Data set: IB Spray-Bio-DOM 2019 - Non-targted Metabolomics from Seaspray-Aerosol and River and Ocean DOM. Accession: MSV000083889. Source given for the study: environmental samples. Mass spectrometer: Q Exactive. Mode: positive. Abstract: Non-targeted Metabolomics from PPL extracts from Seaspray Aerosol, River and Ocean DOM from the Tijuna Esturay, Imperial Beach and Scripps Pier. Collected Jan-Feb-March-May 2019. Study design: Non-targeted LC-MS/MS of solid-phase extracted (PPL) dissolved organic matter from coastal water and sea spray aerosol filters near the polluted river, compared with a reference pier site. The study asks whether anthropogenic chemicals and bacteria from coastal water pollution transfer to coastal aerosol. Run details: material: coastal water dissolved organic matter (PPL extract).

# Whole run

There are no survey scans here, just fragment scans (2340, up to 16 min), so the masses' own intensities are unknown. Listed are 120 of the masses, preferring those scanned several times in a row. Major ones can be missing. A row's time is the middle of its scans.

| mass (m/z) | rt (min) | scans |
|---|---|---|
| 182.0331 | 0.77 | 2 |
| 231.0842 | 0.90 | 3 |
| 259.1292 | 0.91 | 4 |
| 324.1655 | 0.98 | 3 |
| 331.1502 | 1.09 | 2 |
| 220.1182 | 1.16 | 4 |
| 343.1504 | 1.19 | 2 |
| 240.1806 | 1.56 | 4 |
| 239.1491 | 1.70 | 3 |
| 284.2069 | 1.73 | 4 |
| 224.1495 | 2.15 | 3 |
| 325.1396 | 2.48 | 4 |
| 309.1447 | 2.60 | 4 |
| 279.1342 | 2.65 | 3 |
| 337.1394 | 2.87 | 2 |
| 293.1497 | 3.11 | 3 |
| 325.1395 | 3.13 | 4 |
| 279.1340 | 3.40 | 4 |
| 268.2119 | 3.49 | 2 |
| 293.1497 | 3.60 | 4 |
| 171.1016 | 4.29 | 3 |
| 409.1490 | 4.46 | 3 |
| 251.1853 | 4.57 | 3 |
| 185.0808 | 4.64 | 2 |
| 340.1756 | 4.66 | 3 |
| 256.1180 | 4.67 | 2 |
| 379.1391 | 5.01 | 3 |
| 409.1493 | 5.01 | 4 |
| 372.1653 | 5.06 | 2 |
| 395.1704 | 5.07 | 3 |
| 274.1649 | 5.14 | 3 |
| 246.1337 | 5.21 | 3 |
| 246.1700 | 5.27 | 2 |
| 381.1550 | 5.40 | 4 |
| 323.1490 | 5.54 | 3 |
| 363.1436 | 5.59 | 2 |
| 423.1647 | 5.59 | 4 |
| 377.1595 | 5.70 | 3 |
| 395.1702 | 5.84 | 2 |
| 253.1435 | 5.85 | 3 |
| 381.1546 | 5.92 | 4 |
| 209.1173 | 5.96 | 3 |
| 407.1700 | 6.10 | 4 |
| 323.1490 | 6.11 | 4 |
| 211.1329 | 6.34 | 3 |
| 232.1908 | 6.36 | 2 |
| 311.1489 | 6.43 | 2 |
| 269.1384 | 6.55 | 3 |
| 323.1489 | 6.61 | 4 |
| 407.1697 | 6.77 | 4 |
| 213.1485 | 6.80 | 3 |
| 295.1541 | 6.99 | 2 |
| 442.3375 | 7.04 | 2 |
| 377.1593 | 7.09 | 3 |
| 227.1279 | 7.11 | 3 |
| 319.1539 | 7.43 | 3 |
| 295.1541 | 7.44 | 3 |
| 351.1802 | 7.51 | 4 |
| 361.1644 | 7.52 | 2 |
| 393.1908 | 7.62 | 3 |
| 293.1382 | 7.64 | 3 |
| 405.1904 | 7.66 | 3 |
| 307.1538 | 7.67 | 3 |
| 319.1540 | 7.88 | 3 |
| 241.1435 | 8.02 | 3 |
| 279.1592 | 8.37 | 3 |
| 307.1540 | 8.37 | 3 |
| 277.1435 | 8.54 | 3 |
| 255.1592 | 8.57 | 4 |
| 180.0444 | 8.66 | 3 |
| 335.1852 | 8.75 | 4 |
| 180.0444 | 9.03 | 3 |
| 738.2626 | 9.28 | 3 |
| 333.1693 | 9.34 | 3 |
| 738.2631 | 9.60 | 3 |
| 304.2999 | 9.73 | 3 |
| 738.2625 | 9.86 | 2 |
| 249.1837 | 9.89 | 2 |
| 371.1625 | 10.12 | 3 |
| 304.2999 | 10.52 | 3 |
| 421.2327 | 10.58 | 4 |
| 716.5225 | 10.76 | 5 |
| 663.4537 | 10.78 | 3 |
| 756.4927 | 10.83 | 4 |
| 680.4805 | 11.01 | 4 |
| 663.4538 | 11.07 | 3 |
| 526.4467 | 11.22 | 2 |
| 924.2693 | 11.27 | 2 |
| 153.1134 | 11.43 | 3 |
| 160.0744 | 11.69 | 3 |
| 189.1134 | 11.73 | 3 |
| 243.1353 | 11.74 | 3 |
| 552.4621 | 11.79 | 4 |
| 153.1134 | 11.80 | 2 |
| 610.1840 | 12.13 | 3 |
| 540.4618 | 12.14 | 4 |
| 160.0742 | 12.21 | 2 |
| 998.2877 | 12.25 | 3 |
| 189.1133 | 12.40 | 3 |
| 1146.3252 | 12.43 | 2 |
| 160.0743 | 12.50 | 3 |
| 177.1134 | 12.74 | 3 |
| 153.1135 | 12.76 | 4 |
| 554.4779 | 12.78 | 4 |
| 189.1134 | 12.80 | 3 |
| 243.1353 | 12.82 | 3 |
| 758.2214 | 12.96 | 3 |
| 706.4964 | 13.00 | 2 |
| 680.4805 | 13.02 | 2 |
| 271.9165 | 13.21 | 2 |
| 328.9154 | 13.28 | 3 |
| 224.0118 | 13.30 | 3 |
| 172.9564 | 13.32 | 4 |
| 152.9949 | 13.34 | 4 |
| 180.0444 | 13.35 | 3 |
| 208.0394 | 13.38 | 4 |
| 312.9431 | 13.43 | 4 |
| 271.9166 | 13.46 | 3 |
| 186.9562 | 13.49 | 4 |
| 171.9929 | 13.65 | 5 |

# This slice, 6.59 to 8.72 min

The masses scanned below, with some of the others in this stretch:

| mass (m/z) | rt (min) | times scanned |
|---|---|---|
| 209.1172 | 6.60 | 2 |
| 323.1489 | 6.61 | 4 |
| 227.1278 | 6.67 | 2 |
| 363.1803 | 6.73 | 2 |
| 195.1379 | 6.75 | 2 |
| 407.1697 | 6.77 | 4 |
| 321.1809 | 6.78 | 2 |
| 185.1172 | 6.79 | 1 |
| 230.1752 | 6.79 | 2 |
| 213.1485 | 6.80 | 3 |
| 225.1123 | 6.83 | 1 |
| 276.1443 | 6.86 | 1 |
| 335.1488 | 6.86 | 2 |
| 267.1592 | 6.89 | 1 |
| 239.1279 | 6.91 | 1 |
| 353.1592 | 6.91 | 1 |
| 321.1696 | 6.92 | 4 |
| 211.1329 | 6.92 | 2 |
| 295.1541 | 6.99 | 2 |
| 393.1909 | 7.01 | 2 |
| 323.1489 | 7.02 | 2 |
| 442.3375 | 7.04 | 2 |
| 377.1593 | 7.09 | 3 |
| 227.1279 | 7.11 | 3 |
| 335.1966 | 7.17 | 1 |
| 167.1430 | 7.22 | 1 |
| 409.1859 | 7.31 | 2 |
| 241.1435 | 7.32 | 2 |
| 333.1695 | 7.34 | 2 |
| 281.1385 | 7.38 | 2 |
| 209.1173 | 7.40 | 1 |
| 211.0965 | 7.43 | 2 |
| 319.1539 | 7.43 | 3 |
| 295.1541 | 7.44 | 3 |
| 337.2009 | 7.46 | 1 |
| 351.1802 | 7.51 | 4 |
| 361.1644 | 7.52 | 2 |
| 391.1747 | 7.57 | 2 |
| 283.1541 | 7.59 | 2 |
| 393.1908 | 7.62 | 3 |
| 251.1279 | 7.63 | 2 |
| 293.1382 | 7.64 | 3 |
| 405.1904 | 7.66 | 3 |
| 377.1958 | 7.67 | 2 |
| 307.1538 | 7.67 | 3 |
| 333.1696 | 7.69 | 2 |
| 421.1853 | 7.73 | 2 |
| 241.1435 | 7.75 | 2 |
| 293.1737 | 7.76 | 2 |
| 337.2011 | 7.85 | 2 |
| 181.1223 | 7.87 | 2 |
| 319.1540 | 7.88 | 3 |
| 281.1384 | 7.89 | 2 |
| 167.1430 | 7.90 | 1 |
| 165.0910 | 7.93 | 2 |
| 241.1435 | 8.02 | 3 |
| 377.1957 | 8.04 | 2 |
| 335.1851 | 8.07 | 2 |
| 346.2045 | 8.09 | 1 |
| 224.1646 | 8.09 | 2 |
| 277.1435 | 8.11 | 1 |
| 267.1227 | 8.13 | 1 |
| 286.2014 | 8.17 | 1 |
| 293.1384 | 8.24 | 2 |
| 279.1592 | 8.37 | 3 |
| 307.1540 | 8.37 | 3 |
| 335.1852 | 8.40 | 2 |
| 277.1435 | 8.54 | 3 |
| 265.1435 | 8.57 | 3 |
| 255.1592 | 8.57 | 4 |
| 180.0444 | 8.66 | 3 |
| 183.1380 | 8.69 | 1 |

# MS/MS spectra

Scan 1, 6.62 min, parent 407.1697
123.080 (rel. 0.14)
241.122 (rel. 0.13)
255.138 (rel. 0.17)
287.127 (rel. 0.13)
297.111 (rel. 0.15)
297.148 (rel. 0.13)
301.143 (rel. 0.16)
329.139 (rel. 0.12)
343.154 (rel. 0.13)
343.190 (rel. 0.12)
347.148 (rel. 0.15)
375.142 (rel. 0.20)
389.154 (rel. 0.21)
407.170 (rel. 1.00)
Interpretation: Composition C21H27O8+; not identified further. Estimated probability 0.90.
Peak formulas, by exact mass:
- 123.080 C8H11O+
- 241.122 C16H17O2+
- 255.138 C17H19O2+
- 287.127 C17H19O4+
- 297.148 C19H21O3+
- 301.143 C18H21O4+
- 329.139 C19H21O5+ (loss of C2H6O3)
- 343.154 C20H23O5+ (loss of CH2O2 + H2O)
- 347.148 C19H23O6+ (loss of C2H4O2)
- 407.170 precursor

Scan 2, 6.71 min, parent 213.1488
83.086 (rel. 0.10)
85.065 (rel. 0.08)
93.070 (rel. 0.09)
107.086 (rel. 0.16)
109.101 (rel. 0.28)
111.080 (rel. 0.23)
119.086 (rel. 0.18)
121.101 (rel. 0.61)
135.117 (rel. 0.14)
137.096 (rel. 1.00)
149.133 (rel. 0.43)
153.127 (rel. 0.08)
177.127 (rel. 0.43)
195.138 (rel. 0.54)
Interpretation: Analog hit: Loliolide | CC1(C)CC(O)CC2(C)OC(=O)C=C12 | [M+H]+ | delta +16.0313 | +CH4. Likely C12H20O3, observed as [M+H]+. The link is tentative.
Peak formulas, by exact mass:
- 93.070 C7H9+
- 107.086 C8H11+
- 109.101 C8H13+
- 111.080 C7H11O+
- 119.086 C9H11+
- 121.101 C9H13+ (loss of C3H8O3)
- 135.117 C10H15+ (loss of C2H6O3)
- 137.096 C9H13O+ (loss of C3H8O2)
- 149.133 C11H17+ (loss of CH2O2 + H2O)
- 153.127 C10H17O+ (loss of C2H4O2)
- 177.127 C12H17O+ (loss of 2 H2O)
- 195.138 C12H19O2+ (loss of H2O)

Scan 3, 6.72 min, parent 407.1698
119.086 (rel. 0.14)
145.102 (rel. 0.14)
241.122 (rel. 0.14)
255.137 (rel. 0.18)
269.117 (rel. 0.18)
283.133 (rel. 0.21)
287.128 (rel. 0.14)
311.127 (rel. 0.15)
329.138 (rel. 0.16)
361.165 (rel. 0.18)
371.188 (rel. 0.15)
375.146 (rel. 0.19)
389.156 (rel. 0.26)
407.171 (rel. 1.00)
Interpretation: C21H27O8+; most likely C21H26O8 as [M+H]+. No structure assigned. Estimated probability 0.86.
Peak formulas, by exact mass:
- 119.086 C9H11+
- 145.102 C11H13+
- 241.122 C16H17O2+
- 255.137 C17H19O2+
- 269.117 C17H17O3+
- 283.133 C18H19O3+
- 287.128 C17H19O4+
- 311.127 C19H19O4+
- 329.138 C19H21O5+ (loss of C2H6O3)
- 361.165 C20H25O6+ (loss of CH2O2)
- 407.171 precursor
Candidates for C21H26O8 [M+H]+, with the chance of each:
- Ailantinol A, COC(=O)C(C)C1CC(=O)OC2CC3C(C)=CC(=O)C(O)C3(C)C3C(=O)OCC213: 0.38
- COC(=O)CC1C(C)C(=O)OC2CC3C(C)=CC(=O)C(O)C3(C)C3C(=O)OCC213: 0.16
- COC(=O)C12OC1CCC1C3(C)CC(C4=CC(=O)OC4O)OC(=O)C3CCC12C: 0.05
- C=C1C(O)C2(O)OCC34C(CC5C(C)=CC(=O)C(O)C5(C)C23)OC(=O)C(OC)C14: 0.03
- something else: 0.38

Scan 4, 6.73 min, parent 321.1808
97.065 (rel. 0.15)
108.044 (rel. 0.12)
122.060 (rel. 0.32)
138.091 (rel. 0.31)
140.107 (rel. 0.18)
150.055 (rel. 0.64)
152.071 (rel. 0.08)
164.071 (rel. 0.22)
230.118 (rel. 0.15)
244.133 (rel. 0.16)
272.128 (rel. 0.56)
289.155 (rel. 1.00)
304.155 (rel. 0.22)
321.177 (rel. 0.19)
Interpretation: Composition C17H25N2O4+; not identified further. Estimated probability 0.93.
Peak formulas, by exact mass:
- 97.065 C6H9O+
- 108.044 C6H6NO+
- 122.060 C7H8NO+
- 138.091 C8H12NO+
- 140.107 C8H14NO+
- 150.055 C8H8NO2+
- 152.071 C8H10NO2+
- 164.071 C9H10NO2+
- 230.118 C14H16NO2+ (loss of C3H9NO2)
- 244.133 C15H18NO2+ (loss of C2H7NO2)
- 272.128 C16H18NO3+
- 289.155 C16H21N2O3+ (loss of CH4O)
- 304.155 C17H22NO4+ (loss of NH3)

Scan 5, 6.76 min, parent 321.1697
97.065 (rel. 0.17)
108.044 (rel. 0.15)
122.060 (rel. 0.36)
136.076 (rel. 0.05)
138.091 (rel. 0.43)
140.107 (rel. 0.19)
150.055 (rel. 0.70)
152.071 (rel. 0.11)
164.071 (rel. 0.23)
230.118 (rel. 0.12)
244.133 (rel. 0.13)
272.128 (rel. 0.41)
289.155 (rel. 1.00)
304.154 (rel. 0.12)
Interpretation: Probably not a sample metabolite as such: calcium adduct ion, CaC12H29N2O5+. Estimated probability 0.59.

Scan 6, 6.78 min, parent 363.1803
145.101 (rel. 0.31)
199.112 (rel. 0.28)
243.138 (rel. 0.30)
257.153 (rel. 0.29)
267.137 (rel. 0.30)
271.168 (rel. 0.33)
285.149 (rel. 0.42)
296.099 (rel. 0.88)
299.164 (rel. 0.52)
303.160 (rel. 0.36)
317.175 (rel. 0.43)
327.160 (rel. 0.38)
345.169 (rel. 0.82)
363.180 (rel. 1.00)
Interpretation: C20H27O6+; most likely C20H26O6 as [M+H]+. No structure assigned. Estimated probability 0.84.
Peak formulas, by exact mass:
- 145.101 C11H13+
- 199.112 C14H15O+
- 243.138 C16H19O2+
- 257.153 C17H21O2+
- 267.137 C18H19O2+
- 285.149 C18H21O3+ (loss of C2H6O3)
- 299.164 C19H23O3+ (loss of CH2O2 + H2O)
- 303.160 C18H23O4+ (loss of C2H4O2)
- 317.175 C19H25O4+ (loss of CH2O2)
- 327.160 C20H23O4+ (loss of 2 H2O)
- 345.169 C20H25O5+ (loss of H2O)
- 363.180 precursor

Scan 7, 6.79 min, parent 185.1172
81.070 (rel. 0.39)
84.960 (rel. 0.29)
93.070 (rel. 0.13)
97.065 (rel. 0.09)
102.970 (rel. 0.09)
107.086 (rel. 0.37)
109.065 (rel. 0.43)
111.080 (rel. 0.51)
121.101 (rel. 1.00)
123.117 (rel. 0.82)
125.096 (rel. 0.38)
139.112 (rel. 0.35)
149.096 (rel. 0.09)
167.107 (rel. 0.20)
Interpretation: C10H17O3+; most likely C10H16O3 as [M+H]+. No structure assigned. Estimated probability 0.90.
Peak formulas, by exact mass:
- 81.070 C6H9+
- 93.070 C7H9+ (loss of C3H8O3)
- 97.065 C6H9O+ (loss of C4H8O2)
- 107.086 C8H11+ (loss of C2H6O3)
- 109.065 C7H9O+ (loss of C3H8O2)
- 111.080 C7H11O+ (loss of C3H6O2)
- 121.101 C9H13+ (loss of CH2O2 + H2O)
- 123.117 C9H15+ (loss of CH2O3)
- 125.096 C8H13O+ (loss of C2H4O2)
- 139.112 C9H15O+ (loss of CH2O2)
- 149.096 C10H13O+ (loss of 2 H2O)
- 167.107 C10H15O2+ (loss of H2O)

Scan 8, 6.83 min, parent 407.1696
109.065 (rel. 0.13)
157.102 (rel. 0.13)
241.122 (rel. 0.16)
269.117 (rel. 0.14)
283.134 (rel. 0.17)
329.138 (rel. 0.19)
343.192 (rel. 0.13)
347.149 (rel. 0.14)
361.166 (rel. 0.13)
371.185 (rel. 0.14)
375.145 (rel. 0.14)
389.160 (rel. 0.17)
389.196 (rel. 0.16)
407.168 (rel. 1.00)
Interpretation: C21H27O8+; most likely C21H26O8 as [M+H]+. No structure assigned. Estimated probability 0.81.
Peak formulas, by exact mass:
- 109.065 C7H9O+
- 157.102 C12H13+
- 241.122 C16H17O2+
- 269.117 C17H17O3+
- 283.134 C18H19O3+
- 329.138 C19H21O5+ (loss of C2H6O3)
- 347.149 C19H23O6+ (loss of C2H4O2)
- 361.166 C20H25O6+ (loss of CH2O2)
- 375.145 C20H23O7+ (loss of CH4O)
- 389.160 C21H25O7+ (loss of H2O)
- 407.168 precursor

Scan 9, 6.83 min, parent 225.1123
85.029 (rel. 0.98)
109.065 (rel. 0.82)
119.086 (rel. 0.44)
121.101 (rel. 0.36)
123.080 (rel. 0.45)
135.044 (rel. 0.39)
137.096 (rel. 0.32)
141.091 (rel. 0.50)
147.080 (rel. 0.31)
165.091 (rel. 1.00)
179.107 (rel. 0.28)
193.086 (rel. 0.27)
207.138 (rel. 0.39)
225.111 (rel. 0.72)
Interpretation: C12H17O4+; most likely C12H16O4 as [M+H]+. No structure assigned. Estimated probability 0.91.
Peak formulas, by exact mass:
- 85.029 C4H5O2+
- 109.065 C7H9O+
- 119.086 C9H11+
- 121.101 C9H13+
- 123.080 C8H11O+
- 135.044 C8H7O2+ (loss of C4H10O2)
- 137.096 C9H13O+ (loss of C3H4O3)
- 141.091 C8H13O2+ (loss of C4H4O2)
- 147.080 C10H11O+ (loss of C2H6O3)
- 165.091 C10H13O2+ (loss of C2H4O2)
- 179.107 C11H15O2+ (loss of CH2O2)
- 193.086 C11H13O3+ (loss of CH4O)
- 225.111 precursor

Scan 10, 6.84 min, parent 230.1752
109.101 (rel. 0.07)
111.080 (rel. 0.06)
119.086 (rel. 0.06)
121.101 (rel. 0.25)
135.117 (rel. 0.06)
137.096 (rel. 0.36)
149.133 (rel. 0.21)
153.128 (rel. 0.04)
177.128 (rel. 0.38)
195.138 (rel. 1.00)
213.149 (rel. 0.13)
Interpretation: Comes out with scan 2, and the two masses fit one molecule, C12H20O3, as [M+H]+ there and [M+NH4]+ here. So this ion is probably C12H24NO3+.
Peak formulas, by exact mass:
- 109.101 C8H13+
- 111.080 C7H11O+
- 119.086 C9H11+
- 121.101 C9H13+
- 135.117 C10H15+
- 137.096 C9H13O+
- 149.133 C11H17+
- 153.128 C10H17O+ (loss of C2H7NO2)
- 177.128 C12H17O+ (loss of 2 H2O + NH3)
- 195.138 C12H19O2+ (loss of H2O + NH3)
- 213.149 C12H21O3+ (loss of NH3)

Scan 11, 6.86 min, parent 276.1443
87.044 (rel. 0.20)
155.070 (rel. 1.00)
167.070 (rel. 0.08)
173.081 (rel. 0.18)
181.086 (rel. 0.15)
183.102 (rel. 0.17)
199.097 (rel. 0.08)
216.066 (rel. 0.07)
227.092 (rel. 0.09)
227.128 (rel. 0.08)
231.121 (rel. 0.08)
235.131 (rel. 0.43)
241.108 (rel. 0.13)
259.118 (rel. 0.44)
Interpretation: C12H22NO6+; most likely C12H18O6 as [M+NH4]+. No structure assigned. Estimated probability 0.93.
Peak formulas, by exact mass:
- 87.044 C4H7O2+
- 155.070 C8H11O3+
- 167.070 C9H11O3+
- 173.081 C8H13O4+
- 181.086 C10H13O3+
- 183.102 C10H15O3+ (loss of C2H7NO3)
- 199.097 C10H15O4+ (loss of C2H7NO2)
- 227.092 C11H15O5+
- 241.108 C12H17O5+ (loss of H2O + NH3)
- 259.118 C12H19O6+ (loss of NH3)
Candidates for C12H18O6 [M+NH4]+, with the chance of each:
- 4,8,12-trimethyl-1,5,9-trioxacyclododecane-2,6,10-trione, CC1CC(=O)OC(C)CC(=O)OC(C)CC(=O)O1: 0.17
- CC(=O)C1(C)CC2(O)OC(C)(C(C)=O)OC2(C)O1: 0.10
- 3,8,12-trimethyl-1,5,9-trioxacyclododecane-2,6,10-trione, CC1CC(=O)OCC(C)C(=O)OC(C)CC(=O)O1: 0.08
- something else: 0.65

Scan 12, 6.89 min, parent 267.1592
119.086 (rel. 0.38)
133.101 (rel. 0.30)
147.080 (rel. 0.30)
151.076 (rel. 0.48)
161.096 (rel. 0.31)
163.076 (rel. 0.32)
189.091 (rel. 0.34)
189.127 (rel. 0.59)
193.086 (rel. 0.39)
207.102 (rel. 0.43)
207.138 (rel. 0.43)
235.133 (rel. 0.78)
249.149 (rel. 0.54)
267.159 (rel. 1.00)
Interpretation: Composition C15H23O4+; not identified further. Estimated probability 1.00.
Peak formulas, by exact mass:
- 119.086 C9H11+
- 133.101 C10H13+
- 147.080 C10H11O+
- 151.076 C9H11O2+
- 161.096 C11H13O+
- 163.076 C10H11O2+
- 189.091 C12H13O2+
- 189.127 C13H17O+ (loss of C2H6O3)
- 193.086 C11H13O3+ (loss of C4H10O)
- 207.102 C12H15O3+ (loss of C3H8O)
- 207.138 C13H19O2+ (loss of C2H4O2)
- 235.133 C14H19O3+ (loss of CH4O)
- 249.149 C15H21O3+ (loss of H2O)
- 267.159 precursor

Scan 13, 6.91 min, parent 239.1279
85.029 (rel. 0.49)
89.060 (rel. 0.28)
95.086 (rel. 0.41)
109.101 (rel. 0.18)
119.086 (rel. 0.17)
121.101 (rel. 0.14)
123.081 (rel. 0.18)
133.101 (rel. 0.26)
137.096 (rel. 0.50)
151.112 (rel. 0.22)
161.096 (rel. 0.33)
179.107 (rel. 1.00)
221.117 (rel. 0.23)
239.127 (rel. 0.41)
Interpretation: C13H19O4+; most likely C13H18O4 as [M+H]+. No structure assigned. Estimated probability 0.92.
Peak formulas, by exact mass:
- 85.029 C4H5O2+
- 89.060 C4H9O2+
- 95.086 C7H11+
- 109.101 C8H13+
- 119.086 C9H11+
- 121.101 C9H13+
- 123.081 C8H11O+
- 133.101 C10H13+
- 137.096 C9H13O+
- 151.112 C10H15O+ (loss of C3H4O3)
- 161.096 C11H13O+ (loss of C2H6O3)
- 179.107 C11H15O2+ (loss of C2H4O2)
- 221.117 C13H17O3+ (loss of H2O)
- 239.127 precursor

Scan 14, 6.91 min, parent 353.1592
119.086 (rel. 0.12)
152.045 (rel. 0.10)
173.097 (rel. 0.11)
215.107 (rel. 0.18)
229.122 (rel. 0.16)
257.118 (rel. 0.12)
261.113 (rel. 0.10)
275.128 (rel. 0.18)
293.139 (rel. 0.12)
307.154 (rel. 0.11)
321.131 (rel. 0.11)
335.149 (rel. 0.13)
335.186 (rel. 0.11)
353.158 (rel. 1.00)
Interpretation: C18H25O7+; most likely C18H24O7 as [M+H]+. No structure assigned. Estimated probability 0.92.
Peak formulas, by exact mass:
- 119.086 C9H11+
- 173.097 C12H13O+
- 215.107 C14H15O2+
- 229.122 C15H17O2+
- 257.118 C16H17O3+
- 261.113 C15H17O4+ (loss of C3H8O3)
- 275.128 C16H19O4+ (loss of C2H6O3)
- 293.139 C16H21O5+ (loss of C2H4O2)
- 307.154 C17H23O5+ (loss of CH2O2)
- 335.149 C18H23O6+ (loss of H2O)
- 353.158 precursor

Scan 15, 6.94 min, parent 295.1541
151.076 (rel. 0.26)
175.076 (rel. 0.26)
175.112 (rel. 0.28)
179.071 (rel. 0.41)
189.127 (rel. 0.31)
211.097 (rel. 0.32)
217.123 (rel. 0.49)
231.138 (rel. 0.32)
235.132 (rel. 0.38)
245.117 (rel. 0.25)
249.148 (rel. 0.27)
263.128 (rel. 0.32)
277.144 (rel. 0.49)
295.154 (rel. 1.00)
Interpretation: C16H23O5+; most likely C16H22O5 as [M+H]+. No structure assigned. Estimated probability 0.85.
Peak formulas, by exact mass:
- 151.076 C9H11O2+
- 175.076 C11H11O2+
- 175.112 C12H15O+
- 179.071 C10H11O3+
- 189.127 C13H17O+
- 211.097 C11H15O4+ (loss of C5H8O)
- 217.123 C14H17O2+ (loss of C2H6O3)
- 231.138 C15H19O2+ (loss of CH2O2 + H2O)
- 245.117 C15H17O3+
- 249.148 C15H21O3+ (loss of CH2O2)
- 263.128 C15H19O4+ (loss of CH4O)
- 277.144 C16H21O4+ (loss of H2O)
- 295.154 precursor

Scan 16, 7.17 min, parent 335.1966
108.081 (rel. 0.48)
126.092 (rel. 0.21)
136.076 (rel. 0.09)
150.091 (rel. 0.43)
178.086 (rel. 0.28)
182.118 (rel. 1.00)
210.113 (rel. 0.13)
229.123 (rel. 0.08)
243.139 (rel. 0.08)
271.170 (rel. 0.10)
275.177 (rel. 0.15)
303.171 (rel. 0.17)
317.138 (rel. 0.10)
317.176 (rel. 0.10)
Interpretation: Tentative composition C18H27N2O4+. Estimated probability 0.77.
Peak formulas, by exact mass:
- 108.081 C7H10N+
- 126.092 C7H12NO+
- 136.076 C8H10NO+
- 150.091 C9H12NO+
- 178.086 C10H12NO2+
- 182.118 C10H16NO2+
- 210.113 C11H16NO3+
- 229.123 C15H17O2+
- 243.139 C16H19O2+ (loss of C2H8N2O2)
- 275.177 C16H23N2O2+ (loss of C2H4O2)
- 303.171 C17H23N2O3+ (loss of CH4O)

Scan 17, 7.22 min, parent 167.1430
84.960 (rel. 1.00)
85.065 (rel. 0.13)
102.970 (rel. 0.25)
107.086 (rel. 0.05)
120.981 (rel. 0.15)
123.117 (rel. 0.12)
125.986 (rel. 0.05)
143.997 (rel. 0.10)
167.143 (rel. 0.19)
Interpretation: Composition C11H19O+; not identified further. Much of the strong signal is not assigned to this ion.

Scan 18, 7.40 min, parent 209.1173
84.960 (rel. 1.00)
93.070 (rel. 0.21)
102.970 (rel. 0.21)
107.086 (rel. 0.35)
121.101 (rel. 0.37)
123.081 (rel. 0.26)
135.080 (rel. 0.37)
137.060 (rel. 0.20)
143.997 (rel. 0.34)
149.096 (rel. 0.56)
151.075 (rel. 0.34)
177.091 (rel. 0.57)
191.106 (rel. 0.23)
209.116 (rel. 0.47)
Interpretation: Composition C12H17O3+; not identified further. Estimated probability 1.00.
Peak formulas, by exact mass:
- 93.070 C7H9+
- 107.086 C8H11+
- 121.101 C9H13+ (loss of C3H4O3)
- 123.081 C8H11O+ (loss of C4H6O2)
- 135.080 C9H11O+ (loss of C3H6O2)
- 137.060 C8H9O2+ (loss of C4H8O)
- 149.096 C10H13O+ (loss of C2H4O2)
- 151.075 C9H11O2+ (loss of C3H6O)
- 177.091 C11H13O2+ (loss of CH4O)
- 191.106 C12H15O2+ (loss of H2O)
- 209.116 precursor

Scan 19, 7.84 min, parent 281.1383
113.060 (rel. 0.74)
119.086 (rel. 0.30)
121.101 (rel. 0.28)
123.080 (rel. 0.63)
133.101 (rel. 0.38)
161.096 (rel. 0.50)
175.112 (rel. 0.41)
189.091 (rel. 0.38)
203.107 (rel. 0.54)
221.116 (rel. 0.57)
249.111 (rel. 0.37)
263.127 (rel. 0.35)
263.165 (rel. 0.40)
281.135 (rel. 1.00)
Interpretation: Losses from the precursor: CH4O to 249.111, C2H4O2 to 221.116, C6H10O5 to 119.086. Fragments with one fitting formula: 133.101 C10H13+, 123.080 C8H11O+, 121.101 C9H13+, 119.086 C9H11+, 113.060 C6H9O2+. No formula scored well. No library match.

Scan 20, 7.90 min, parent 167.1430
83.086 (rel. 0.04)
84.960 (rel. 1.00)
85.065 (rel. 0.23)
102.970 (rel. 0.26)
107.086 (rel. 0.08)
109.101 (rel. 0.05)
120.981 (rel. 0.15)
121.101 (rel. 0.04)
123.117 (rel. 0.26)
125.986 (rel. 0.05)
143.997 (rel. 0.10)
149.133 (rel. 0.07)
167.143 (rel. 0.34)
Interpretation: Composition C11H19O+; not identified further. Much of the strong signal is not assigned to this ion.

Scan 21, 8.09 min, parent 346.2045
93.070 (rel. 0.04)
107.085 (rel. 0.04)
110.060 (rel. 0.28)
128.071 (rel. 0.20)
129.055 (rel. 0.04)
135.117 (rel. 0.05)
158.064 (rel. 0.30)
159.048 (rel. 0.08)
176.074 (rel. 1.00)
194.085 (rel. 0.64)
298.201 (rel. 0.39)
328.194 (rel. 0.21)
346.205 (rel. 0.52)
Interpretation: Tentative composition C17H32NO4S+. Estimated probability 0.87.
Peak formulas, by exact mass:
- 93.070 C7H9+
- 107.085 C8H11+
- 110.060 C6H8NO+
- 128.071 C6H10NO2+
- 129.055 C6H9O3+
- 135.117 C10H15+
- 158.064 C7H12NOS+
- 159.048 C7H11O2S+
- 176.074 C7H14NO2S+
- 194.085 C7H16NO3S+
- 298.201 C16H28NO4+ (loss of CH4S)
- 328.194 C17H30NO3S+ (loss of H2O)
- 346.205 precursor

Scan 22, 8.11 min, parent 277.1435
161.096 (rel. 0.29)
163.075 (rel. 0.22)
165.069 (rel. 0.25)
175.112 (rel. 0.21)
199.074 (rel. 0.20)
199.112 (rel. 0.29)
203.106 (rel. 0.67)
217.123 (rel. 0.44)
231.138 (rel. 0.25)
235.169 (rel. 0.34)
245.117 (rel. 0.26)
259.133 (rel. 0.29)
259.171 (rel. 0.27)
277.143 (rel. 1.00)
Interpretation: Composition C16H21O4+; not identified further. Estimated probability 1.00.
Peak formulas, by exact mass:
- 161.096 C11H13O+
- 163.075 C10H11O2+
- 165.069 C13H9+
- 175.112 C12H15O+
- 199.112 C14H15O+ (loss of C2H6O3)
- 203.106 C13H15O2+ (loss of C3H6O2)
- 217.123 C14H17O2+ (loss of C2H4O2)
- 231.138 C15H19O2+ (loss of CH2O2)
- 245.117 C15H17O3+ (loss of CH4O)
- 259.133 C16H19O3+ (loss of H2O)
- 277.143 precursor

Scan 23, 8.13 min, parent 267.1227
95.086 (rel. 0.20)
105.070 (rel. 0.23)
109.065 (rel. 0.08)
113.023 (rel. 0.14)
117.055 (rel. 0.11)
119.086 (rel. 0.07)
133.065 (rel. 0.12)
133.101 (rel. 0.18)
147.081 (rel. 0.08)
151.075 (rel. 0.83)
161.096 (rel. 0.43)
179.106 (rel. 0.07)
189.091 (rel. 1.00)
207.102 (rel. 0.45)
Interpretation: Composition C14H19O5+; not identified further. Estimated probability 1.00.
Peak formulas, by exact mass:
- 95.086 C7H11+
- 105.070 C8H9+
- 109.065 C7H9O+
- 113.023 C5H5O3+
- 117.055 C5H9O3+
- 119.086 C9H11+
- 133.065 C9H9O+
- 133.101 C10H13+
- 147.081 C10H11O+
- 151.075 C9H11O2+
- 161.096 C11H13O+
- 179.106 C11H15O2+ (loss of C3H4O3)
- 189.091 C12H13O2+ (loss of C2H6O3)
- 207.102 C12H15O3+ (loss of C2H4O2)

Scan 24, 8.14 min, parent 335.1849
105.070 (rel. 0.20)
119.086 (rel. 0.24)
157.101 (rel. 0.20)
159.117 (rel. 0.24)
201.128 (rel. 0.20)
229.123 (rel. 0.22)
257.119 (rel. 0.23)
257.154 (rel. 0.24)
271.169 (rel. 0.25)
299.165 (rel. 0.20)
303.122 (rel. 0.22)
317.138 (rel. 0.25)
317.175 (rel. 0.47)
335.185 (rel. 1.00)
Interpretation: Composition C19H27O5+; not identified further. Estimated probability 1.00.
Peak formulas, by exact mass:
- 105.070 C8H9+
- 119.086 C9H11+
- 157.101 C12H13+
- 159.117 C12H15+
- 201.128 C14H17O+
- 257.154 C17H21O2+ (loss of C2H6O3)
- 271.169 C18H23O2+ (loss of CH2O2 + H2O)
- 299.165 C19H23O3+ (loss of 2 H2O)
- 317.175 C19H25O4+ (loss of H2O)
- 335.185 precursor

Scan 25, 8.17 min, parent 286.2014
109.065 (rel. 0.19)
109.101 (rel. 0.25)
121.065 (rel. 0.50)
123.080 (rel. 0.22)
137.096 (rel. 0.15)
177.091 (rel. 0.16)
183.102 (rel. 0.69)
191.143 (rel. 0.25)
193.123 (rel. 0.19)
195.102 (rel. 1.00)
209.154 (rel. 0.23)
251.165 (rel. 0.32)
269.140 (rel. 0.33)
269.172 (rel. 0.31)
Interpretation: Tentative composition C15H28NO4+. Estimated probability 0.84.
Peak formulas, by exact mass:
- 109.065 C7H9O+
- 109.101 C8H13+
- 121.065 C8H9O+
- 123.080 C8H11O+
- 137.096 C9H13O+
- 183.102 C10H15O3+
- 191.143 C13H19O+
- 193.123 C12H17O2+
- 209.154 C13H21O2+ (loss of C2H7NO2)
- 251.165 C15H23O3+ (loss of H2O + NH3)

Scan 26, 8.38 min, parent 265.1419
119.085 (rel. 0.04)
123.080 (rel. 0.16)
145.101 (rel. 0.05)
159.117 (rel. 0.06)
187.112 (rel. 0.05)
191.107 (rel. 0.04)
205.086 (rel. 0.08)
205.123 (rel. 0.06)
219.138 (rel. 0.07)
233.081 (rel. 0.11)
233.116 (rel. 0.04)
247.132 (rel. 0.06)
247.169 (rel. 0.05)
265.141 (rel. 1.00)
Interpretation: Losses from the precursor: H2O to 247.132, CH4O to 233.116. Fragments with one fitting formula: 159.117 C12H15+, 145.101 C11H13+, 123.080 C8H11O+, 119.085 C9H11+. No formula scored well. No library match.

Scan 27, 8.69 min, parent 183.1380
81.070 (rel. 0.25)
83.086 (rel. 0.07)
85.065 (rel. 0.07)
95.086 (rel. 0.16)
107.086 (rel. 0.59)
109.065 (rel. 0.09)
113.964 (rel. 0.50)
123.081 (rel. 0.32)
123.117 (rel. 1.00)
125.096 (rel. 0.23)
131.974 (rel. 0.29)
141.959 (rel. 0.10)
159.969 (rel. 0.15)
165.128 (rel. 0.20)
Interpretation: C11H19O2+; most likely C11H18O2 as [M+H]+. No structure assigned. Estimated probability 0.72.
Peak formulas, by exact mass:
- 81.070 C6H9+
- 83.086 C6H11+
- 85.065 C5H9O+ (loss of C6H10O)
- 95.086 C7H11+ (loss of C4H8O2)
- 107.086 C8H11+ (loss of C3H8O2)
- 109.065 C7H9O+ (loss of C4H10O)
- 123.081 C8H11O+ (loss of C3H8O)
- 123.117 C9H15+ (loss of C2H4O2)
- 125.096 C8H13O+ (loss of C3H6O)
- 165.128 C11H17O+ (loss of H2O)

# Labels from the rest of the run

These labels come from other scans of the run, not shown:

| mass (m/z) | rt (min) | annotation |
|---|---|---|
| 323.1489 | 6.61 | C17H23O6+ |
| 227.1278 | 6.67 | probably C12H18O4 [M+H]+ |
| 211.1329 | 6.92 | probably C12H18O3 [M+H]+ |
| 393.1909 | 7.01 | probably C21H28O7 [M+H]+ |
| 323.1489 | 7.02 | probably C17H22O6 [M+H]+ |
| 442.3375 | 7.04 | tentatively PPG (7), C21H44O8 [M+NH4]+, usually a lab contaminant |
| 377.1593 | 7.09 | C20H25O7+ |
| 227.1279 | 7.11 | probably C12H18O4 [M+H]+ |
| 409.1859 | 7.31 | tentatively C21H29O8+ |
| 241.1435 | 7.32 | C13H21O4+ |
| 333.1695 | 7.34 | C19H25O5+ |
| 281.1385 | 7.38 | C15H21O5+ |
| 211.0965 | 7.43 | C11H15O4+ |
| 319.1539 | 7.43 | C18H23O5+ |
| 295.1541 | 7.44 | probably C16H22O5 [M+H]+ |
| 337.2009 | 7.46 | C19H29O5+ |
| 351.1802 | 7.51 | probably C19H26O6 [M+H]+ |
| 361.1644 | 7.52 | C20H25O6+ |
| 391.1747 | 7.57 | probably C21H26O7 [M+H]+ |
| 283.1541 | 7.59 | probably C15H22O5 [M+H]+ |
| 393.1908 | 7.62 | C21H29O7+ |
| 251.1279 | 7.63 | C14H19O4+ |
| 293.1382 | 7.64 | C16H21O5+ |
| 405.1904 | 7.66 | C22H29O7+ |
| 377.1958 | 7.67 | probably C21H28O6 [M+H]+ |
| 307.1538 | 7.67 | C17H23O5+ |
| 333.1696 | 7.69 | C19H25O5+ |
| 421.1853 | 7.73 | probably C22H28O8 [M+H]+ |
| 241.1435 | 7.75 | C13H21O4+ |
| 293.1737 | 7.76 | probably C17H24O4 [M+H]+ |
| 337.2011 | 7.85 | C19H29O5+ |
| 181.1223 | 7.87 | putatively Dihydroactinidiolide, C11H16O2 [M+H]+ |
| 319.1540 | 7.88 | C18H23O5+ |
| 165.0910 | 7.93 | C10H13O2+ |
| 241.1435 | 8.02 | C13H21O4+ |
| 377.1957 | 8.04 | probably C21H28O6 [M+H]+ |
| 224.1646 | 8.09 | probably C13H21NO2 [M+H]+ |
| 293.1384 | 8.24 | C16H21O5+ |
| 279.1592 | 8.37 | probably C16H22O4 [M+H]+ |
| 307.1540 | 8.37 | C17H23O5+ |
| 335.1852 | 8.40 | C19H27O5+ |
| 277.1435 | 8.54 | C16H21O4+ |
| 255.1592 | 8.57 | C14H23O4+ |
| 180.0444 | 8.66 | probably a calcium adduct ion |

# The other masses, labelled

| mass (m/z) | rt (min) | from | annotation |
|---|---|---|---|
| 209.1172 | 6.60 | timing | probably [M+H-H2O]+ of the molecule that gives 227.1278 (C12H18O4) |
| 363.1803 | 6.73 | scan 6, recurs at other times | probably C20H26O6 [M+H]+ (perhaps background, or a peak's tail) |
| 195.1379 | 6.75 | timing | probably [M+H-H2O]+ of the molecule that gives 213.1485 (C12H20O3) |
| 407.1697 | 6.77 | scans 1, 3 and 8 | probably C21H26O8 [M+H]+ |
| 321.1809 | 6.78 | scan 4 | C17H25N2O4+ |
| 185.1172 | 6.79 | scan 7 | probably C10H16O3 [M+H]+ |
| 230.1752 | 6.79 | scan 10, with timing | probably [M+NH4]+ of the molecule that gives 213.1485 (C12H20O3) |
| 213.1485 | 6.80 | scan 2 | probably C12H20O3 [M+H]+ |
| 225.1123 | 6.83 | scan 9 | probably C12H16O4 [M+H]+ |
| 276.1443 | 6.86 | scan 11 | probably C12H18O6 [M+NH4]+ |
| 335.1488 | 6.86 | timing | probably [M+H-H2O]+ of the molecule that gives 353.1592 (C18H24O7) |
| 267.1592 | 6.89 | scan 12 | C15H23O4+ |
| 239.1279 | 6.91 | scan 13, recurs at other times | probably C13H18O4 [M+H]+ (perhaps background, or a peak's tail) |
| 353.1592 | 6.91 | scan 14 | probably C18H24O7 [M+H]+ |
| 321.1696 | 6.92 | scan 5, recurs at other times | probably a calcium adduct ion (perhaps background, or a peak's tail) |
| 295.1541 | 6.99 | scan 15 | probably C16H22O5 [M+H]+ |
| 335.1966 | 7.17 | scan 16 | tentatively C18H27N2O4+ |
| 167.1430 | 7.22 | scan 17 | probably C11H19O+ (the spectrum may be mixed) |
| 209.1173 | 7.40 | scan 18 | C12H17O3+ |
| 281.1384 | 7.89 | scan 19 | unassigned |
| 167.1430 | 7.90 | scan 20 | probably C11H19O+ (the spectrum may be mixed) |
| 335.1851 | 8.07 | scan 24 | C19H27O5+ |
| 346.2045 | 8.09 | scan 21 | tentatively C17H32NO4S+ |
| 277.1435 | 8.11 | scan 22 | C16H21O4+ |
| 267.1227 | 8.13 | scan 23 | C14H19O5+ |
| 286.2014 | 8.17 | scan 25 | tentatively C15H28NO4+ |
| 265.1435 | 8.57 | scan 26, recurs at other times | unassigned (perhaps background, or a peak's tail) |
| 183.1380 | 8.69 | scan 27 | probably C11H18O2 [M+H]+ |

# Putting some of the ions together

- At 6.67 min, 2 masses probably come from one molecule, C12H18O4: 227.1278 [M+H]+ and 209.1172 [M+H-H2O]+.
- At 6.80 min, 3 masses probably come from one molecule, C12H20O3: 213.1485 [M+H]+, 230.1752 [M+NH4]+ and 195.1379 [M+H-H2O]+.
- At 6.91 min, 2 masses probably come from one molecule, C18H24O7: 353.1592 [M+H]+ and 335.1488 [M+H-H2O]+.